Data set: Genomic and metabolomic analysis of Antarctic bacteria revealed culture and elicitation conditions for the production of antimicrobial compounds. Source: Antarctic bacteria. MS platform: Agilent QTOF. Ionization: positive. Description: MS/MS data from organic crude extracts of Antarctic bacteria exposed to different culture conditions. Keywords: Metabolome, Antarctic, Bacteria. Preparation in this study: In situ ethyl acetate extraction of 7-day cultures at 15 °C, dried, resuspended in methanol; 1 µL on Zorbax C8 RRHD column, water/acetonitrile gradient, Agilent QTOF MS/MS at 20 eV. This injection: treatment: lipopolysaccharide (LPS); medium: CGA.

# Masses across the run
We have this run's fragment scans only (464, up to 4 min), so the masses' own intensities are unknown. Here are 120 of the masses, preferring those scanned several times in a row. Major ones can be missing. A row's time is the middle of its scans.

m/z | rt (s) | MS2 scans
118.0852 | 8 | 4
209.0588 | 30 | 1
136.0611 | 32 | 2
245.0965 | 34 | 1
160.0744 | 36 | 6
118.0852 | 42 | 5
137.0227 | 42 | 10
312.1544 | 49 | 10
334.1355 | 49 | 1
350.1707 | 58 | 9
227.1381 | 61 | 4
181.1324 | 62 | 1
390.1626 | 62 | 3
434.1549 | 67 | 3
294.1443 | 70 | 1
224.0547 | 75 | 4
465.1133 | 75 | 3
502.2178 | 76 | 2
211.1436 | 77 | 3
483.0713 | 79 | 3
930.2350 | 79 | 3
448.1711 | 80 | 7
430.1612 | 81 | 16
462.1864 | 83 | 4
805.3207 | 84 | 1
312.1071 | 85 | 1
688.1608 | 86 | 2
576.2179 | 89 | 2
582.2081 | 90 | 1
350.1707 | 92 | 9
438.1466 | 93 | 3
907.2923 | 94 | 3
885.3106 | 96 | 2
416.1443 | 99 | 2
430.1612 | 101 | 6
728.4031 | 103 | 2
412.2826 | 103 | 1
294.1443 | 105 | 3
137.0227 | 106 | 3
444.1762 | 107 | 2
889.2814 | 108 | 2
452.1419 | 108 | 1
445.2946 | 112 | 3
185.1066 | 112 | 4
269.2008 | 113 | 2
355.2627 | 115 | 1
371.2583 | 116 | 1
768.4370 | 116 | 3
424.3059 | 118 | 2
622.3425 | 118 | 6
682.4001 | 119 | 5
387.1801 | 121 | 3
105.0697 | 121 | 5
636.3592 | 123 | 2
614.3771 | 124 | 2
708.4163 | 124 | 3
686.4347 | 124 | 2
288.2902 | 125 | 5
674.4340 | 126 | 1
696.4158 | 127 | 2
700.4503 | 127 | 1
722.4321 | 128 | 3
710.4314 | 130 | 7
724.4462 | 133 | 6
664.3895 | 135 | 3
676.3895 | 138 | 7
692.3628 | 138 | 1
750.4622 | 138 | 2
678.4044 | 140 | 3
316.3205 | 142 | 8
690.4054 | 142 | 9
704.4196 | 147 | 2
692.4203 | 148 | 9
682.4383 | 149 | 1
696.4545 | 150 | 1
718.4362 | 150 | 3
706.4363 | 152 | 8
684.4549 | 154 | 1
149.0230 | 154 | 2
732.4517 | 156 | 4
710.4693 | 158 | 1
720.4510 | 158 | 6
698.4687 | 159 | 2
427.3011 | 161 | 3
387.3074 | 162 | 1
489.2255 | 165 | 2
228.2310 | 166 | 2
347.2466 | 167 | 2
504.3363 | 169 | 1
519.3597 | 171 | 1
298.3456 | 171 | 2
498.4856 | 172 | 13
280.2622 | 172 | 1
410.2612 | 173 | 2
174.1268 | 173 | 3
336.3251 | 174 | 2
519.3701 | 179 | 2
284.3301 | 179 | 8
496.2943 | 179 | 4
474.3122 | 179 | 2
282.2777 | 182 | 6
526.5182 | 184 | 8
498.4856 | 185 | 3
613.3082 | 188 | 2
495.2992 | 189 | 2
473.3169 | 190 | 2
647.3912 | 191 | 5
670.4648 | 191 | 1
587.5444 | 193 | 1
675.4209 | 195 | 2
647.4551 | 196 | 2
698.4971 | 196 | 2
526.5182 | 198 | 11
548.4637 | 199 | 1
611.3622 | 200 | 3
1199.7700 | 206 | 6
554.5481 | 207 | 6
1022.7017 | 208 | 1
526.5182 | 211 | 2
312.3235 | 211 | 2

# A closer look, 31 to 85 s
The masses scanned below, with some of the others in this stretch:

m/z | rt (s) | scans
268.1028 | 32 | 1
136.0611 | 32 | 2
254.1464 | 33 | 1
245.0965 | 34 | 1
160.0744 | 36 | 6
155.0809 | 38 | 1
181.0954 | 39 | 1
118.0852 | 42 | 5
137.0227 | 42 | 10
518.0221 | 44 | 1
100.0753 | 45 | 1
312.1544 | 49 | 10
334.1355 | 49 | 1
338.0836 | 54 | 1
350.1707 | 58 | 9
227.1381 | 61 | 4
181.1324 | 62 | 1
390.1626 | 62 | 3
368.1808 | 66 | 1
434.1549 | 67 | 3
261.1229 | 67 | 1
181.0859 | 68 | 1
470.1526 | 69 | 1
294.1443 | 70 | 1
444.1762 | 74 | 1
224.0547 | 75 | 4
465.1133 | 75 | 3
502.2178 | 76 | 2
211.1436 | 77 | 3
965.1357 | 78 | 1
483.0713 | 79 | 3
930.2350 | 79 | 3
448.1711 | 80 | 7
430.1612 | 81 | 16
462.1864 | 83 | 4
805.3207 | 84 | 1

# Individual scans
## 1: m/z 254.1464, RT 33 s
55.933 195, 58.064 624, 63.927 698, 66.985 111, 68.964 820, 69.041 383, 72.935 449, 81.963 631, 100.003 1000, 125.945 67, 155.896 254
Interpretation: Small ions: 58.064 C3H8N+.

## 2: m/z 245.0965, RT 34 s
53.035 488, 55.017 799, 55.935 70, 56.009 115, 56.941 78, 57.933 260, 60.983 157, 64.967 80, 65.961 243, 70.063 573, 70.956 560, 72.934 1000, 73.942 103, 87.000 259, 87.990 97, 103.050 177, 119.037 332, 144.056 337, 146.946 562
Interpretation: Small ions: 55.017 C3H3O+.

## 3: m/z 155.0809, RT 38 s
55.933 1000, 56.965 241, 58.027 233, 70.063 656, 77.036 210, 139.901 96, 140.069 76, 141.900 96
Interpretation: C7H11N2O2+; most likely C7H10N2O2 as [M+H]+. No structure assigned. Some main peaks are unassigned, so the spectrum may be mixed.

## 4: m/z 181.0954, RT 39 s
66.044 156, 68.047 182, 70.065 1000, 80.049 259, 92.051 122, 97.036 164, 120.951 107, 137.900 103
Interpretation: The ion is C9H13N2O2+. A better scan would help confirm this.
Peak formulas, by exact mass:
  m/z 70.065 C4H8N+ (loss of C5H5NO2)
  m/z 80.049 C5H6N+ (loss of C4H7NO2)
  m/z 92.051 C6H6N+ (loss of C3H7NO2)

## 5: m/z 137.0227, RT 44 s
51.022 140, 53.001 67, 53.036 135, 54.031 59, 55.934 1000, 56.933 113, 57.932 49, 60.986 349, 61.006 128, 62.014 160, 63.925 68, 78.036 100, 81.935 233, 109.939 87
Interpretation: The ion is C7H5O3+. A better scan would help confirm this. Some main peaks are unassigned, so the spectrum may be mixed.

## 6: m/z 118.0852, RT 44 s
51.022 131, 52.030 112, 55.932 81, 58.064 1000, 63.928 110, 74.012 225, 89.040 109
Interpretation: Best ion formula, uncertain: C5H12NO2+.
Peak formulas, by exact mass:
  m/z 51.022 C4H3+
  m/z 58.064 C3H8N+ (loss of C2H4O2)

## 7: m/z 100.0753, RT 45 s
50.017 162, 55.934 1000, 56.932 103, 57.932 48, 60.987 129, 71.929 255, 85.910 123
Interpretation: Best ion formula, uncertain: C5H10NO+. Some main peaks are unassigned, so the spectrum may be mixed.

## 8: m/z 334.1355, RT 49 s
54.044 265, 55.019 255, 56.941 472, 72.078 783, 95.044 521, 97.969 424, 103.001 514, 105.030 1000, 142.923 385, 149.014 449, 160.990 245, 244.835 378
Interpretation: Small ions: 103.001 C3H3O4+, 55.019 C3H3O+.

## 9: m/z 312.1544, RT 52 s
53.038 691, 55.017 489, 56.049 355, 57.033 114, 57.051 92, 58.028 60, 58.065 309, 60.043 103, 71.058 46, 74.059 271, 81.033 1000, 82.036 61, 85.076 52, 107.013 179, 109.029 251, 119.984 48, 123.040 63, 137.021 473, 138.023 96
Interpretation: Candidate ion formulas, none certain: C14H22N3O5+, score 0.31. Small ions: 85.076 C4H9N2+, 74.059 C3H8NO+, 60.043 C2H6NO+, 58.065 C3H8N+, 58.028 C2H4NO+, 57.033 C3H5O+, 56.049 C3H6N+, 55.017 C3H3O+.

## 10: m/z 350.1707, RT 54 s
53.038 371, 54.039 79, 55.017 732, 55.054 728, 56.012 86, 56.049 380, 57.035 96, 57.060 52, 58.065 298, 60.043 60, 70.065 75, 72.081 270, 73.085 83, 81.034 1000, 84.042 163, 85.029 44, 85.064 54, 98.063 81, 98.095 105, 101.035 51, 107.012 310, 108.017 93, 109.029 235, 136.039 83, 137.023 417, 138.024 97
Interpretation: Best ion formula, uncertain: C17H24N3O5+. This ion alone may not settle the call.
Peak formulas, by exact mass:
  m/z 53.038 C4H5+
  m/z 55.017 C3H3O+
  m/z 55.054 C4H7+
  m/z 56.012 C2H2NO+
  m/z 56.049 C3H6N+
  m/z 57.035 C3H5O+
  m/z 58.065 C3H8N+
  m/z 60.043 C2H6NO+
  m/z 70.065 C4H8N+
  m/z 72.081 C4H10N+
  m/z 81.034 C5H5O+
  m/z 85.029 C4H5O2+
  m/z 85.064 C5H9O+
  m/z 98.095 C6H12N+
  m/z 101.035 C3H5N2O2+
  m/z 109.029 C6H5O2+
  m/z 136.039 C7H6NO2+
  m/z 137.023 C7H5O3+

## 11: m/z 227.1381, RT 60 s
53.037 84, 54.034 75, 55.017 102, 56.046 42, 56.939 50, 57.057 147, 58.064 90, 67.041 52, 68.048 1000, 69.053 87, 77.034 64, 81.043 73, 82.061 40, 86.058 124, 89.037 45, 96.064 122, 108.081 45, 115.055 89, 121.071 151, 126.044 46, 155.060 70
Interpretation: Best ion formula, uncertain: C11H19N2O3+. Likely class: Carboxylic acids and derivatives.
Peak formulas, by exact mass:
  m/z 53.037 C4H5+ (loss of C7H14N2O3)
  m/z 54.034 C3H4N+ (loss of C8H15NO3)
  m/z 55.017 C3H3O+ (loss of C8H16N2O2)
  m/z 58.064 C3H8N+ (loss of C8H11NO3)
  m/z 68.048 C4H6N+ (loss of C7H13NO3)
  m/z 86.058 C4H8NO+ (loss of C7H11NO2)
  m/z 89.037 C7H5+
  m/z 108.081 C7H10N+ (loss of C4H9NO3)
  m/z 115.055 C9H7+

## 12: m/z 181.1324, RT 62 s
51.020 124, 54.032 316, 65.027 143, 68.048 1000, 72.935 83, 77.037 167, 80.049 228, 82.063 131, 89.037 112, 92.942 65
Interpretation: C10H17N2O+; most likely C10H16N2O as [M+H]+. No structure assigned.
Peak formulas, by exact mass:
  m/z 54.032 C3H4N+ (loss of C7H13NO)
  m/z 68.048 C4H6N+ (loss of C6H11NO)
  m/z 77.037 C6H5+ (loss of C4H12N2O)
  m/z 80.049 C5H6N+ (loss of C5H11NO)
  m/z 82.063 C5H8N+ (loss of C5H9NO)
  m/z 89.037 C7H5+
Chance of each structure for C10H16N2O [M+H]+:
  C#CCN1CC(C)C(=NO)CC1C 24%
  5-(4-cyanobutoxy)pentanenitrile, N#CCCCCOCCCCC#N 4%
  none of these 72%

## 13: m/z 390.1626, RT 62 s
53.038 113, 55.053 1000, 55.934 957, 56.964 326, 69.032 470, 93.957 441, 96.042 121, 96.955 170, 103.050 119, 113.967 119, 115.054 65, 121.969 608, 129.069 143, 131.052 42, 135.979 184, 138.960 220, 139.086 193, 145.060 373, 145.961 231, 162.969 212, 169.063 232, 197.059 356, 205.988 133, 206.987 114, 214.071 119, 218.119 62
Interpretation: Best ion formula, uncertain: C17H25N3NaO6+. This ion alone may not settle the call.
Peak formulas, by exact mass:
  m/z 53.038 C4H5+
  m/z 55.053 C4H7+
  m/z 96.042 C3H7NNaO+
  m/z 103.050 C3H7N2O2+
  m/z 115.054 C9H7+
  m/z 129.069 C10H9+
  m/z 139.086 C7H11N2O+
  m/z 145.060 C5H9N2O3+
  m/z 214.071 C9H12NO5+ (loss of C8H13N2NaO)
  m/z 218.119 C13H16NO2+ (loss of C4H9N2NaO4)

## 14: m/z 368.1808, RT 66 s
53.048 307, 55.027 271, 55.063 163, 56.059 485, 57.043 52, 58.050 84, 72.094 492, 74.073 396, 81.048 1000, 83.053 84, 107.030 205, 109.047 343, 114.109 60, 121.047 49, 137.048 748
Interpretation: Best ion formula, uncertain: C17H26N3O6+. A better scan would help confirm this.

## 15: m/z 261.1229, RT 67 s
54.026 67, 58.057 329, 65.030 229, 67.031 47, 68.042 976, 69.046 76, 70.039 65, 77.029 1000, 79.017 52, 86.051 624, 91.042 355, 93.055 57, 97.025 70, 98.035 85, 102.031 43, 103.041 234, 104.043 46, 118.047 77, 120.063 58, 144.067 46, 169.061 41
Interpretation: The ion is C14H17N2O3+. A better scan would help confirm this. Some main peaks are unassigned, so the spectrum may be mixed.

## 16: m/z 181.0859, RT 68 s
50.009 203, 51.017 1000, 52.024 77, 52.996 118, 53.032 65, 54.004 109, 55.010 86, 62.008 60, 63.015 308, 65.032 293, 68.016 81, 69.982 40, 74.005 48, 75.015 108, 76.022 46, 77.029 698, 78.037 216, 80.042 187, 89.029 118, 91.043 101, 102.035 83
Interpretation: Best ion formula, uncertain: C10H13O3+. Some main peaks are unassigned, so the spectrum may be mixed.

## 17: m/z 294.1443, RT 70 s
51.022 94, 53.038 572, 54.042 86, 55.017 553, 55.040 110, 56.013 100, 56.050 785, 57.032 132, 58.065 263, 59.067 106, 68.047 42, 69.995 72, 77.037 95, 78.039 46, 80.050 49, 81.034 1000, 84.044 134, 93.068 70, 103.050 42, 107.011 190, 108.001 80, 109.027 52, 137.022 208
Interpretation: Candidate ion formulas, none certain: C14H20N3O4+, score 0.54; C12H25NO5P+, score 0.30. Top candidate: [M+H]+ of C14H19N3O4. If C14H20N3O4+: assigned product ions: 137.022 C7H5O3+, 103.050 C3H7N2O2+, 93.068 C7H9+, 84.044 C4H6NO+, 81.034 C5H5O+, 80.050 C5H6N+, 77.037 C6H5+, 58.065 C3H8N+, 56.050 C3H6N+, 56.013 C2H2NO+, 55.017 C3H3O+, 53.038 C4H5+, 51.022 C4H3+.

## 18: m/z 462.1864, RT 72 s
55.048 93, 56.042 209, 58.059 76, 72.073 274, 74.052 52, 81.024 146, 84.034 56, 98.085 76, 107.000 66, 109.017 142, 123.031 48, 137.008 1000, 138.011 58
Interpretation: Best ion formula, uncertain: C22H28N3O8+. A better scan would help confirm this.
Peak formulas, by exact mass:
  m/z 137.008 C3H5O6+
Chance of each structure for C22H27N3O8 [M+H]+:
  CC(O)C(NC(=O)c1cccc(O)c1O)C(=O)NCCCCNC(=O)c1cccc(O)c1O (in silico) 8%
  CC(OC(=O)c1cccc(O)c1O)C(N)C(=O)NCCCCNC(=O)c1cccc(O)c1O (in silico) 3%
  none of these 89%

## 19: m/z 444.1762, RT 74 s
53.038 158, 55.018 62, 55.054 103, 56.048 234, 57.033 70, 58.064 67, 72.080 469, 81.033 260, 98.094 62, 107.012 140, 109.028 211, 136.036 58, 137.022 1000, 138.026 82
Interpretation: C22H26N3O7+; most likely C22H25N3O7 as [M+H]+. No structure assigned.
Peak formulas, by exact mass:
  m/z 53.038 C4H5+
  m/z 55.018 C3H3O+
  m/z 55.054 C4H7+
  m/z 56.048 C3H6N+
  m/z 57.033 C3H5O+
  m/z 58.064 C3H8N+
  m/z 72.080 C4H10N+
  m/z 81.033 C5H5O+
  m/z 109.028 C6H5O2+
  m/z 137.022 C7H5O3+
Chance of each structure for C22H25N3O7 [M+H]+:
  Photobactin, CC1OC(c2cccc(O)c2O)=NC1C(=O)NCCCCNC(=O)c1cccc(O)c1O 33%
  none of these 67%

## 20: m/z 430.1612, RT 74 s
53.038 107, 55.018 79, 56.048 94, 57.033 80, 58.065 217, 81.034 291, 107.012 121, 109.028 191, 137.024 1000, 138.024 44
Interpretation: Small ions: 81.034 C5H5O+, 58.065 C3H8N+, 57.033 C3H5O+, 56.048 C3H6N+, 55.018 C3H3O+.

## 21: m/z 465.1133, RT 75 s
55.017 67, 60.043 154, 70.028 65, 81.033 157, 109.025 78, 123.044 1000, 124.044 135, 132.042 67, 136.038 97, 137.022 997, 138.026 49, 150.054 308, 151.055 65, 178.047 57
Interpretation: Tentatively 2,3-dihydroxy-N-benzoylserine dimer, O=C(NC(COC(=O)C(CO)NC(=O)c1cccc(O)c1O)C(=O)O)c1cccc(O)c1O (C20H20N2O11, [M+H]+).
Peak formulas, by exact mass:
  m/z 55.017 C3H3O+
  m/z 60.043 C2H6NO+
  m/z 70.028 C3H4NO+
  m/z 81.033 C5H5O+
  m/z 123.044 C7H7O2+
  m/z 136.038 C7H6NO2+
  m/z 137.022 C7H5O3+
  m/z 150.054 C8H8NO2+
Chance of each structure for C20H20N2O11 [M+H]+:
  2,3-dihydroxy-N-benzoylserine dimer, O=C(NC(COC(=O)C(CO)NC(=O)c1cccc(O)c1O)C(=O)O)c1cccc(O)c1O 53%
  O=C(NC(CO)C(=O)N(C(=O)c1cccc(O)c1O)C(CO)C(=O)O)c1cccc(O)c1O 4%
  NC(CO)C(=O)OCC(C(=O)O)N(C(=O)c1cccc(O)c1O)C(=O)c1cccc(O)c1O 4%
  none of these 39%

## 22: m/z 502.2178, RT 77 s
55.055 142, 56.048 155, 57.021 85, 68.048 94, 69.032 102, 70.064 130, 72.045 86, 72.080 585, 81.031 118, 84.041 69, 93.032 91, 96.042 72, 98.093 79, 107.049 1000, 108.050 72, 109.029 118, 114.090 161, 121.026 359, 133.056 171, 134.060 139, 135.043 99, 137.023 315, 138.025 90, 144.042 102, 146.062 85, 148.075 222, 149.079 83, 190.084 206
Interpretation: Small ions: 72.080 C4H10N+, 72.045 C3H6NO+, 70.064 C4H8N+, 56.048 C3H6N+, 55.055 C4H7+.

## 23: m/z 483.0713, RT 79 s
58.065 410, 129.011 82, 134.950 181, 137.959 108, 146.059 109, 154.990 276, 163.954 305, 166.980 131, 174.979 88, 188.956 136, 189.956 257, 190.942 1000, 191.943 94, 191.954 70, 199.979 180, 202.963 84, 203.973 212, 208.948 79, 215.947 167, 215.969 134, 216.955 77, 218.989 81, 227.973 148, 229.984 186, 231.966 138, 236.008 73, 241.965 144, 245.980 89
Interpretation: Likely inorganic or metal-containing ion.

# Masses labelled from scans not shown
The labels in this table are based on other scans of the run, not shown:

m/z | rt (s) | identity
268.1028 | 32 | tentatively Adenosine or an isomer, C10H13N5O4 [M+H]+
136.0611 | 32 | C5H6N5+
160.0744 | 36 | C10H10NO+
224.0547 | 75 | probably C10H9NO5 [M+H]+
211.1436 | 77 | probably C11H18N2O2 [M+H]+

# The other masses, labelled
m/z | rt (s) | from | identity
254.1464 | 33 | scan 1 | unassigned
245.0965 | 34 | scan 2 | unassigned
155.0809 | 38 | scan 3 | probably C7H10N2O2 [M+H]+ (the spectrum may be mixed)
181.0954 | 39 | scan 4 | probably C9H13N2O2+
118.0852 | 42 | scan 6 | tentatively C5H12NO2+
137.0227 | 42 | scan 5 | probably C7H5O3+ (the spectrum may be mixed)
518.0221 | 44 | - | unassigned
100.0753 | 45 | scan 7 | tentatively C5H10NO+ (the spectrum may be mixed)
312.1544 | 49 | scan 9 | unassigned
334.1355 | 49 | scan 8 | unassigned
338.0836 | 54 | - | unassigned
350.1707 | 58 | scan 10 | tentatively C17H24N3O5+
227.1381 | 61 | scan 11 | tentatively C11H19N2O3+
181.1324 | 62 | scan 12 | probably C10H16N2O [M+H]+
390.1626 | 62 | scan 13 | tentatively C17H25N3NaO6+
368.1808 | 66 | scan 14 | tentatively C17H26N3O6+
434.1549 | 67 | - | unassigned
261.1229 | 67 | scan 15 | probably C14H17N2O3+ (the spectrum may be mixed)
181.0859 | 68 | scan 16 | tentatively C10H13O3+ (the spectrum may be mixed)
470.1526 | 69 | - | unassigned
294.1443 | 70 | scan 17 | unassigned
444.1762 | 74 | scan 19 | probably C22H25N3O7 [M+H]+
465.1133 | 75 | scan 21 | tentatively 2,3-dihydroxy-N-benzoylserine dimer, C20H20N2O11 [M+H]+
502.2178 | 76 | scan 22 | unassigned
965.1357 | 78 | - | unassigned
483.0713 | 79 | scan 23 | probably an inorganic or metal-containing ion
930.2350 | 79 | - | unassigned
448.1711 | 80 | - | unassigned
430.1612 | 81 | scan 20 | unassigned
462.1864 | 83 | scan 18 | tentatively C22H28N3O8+
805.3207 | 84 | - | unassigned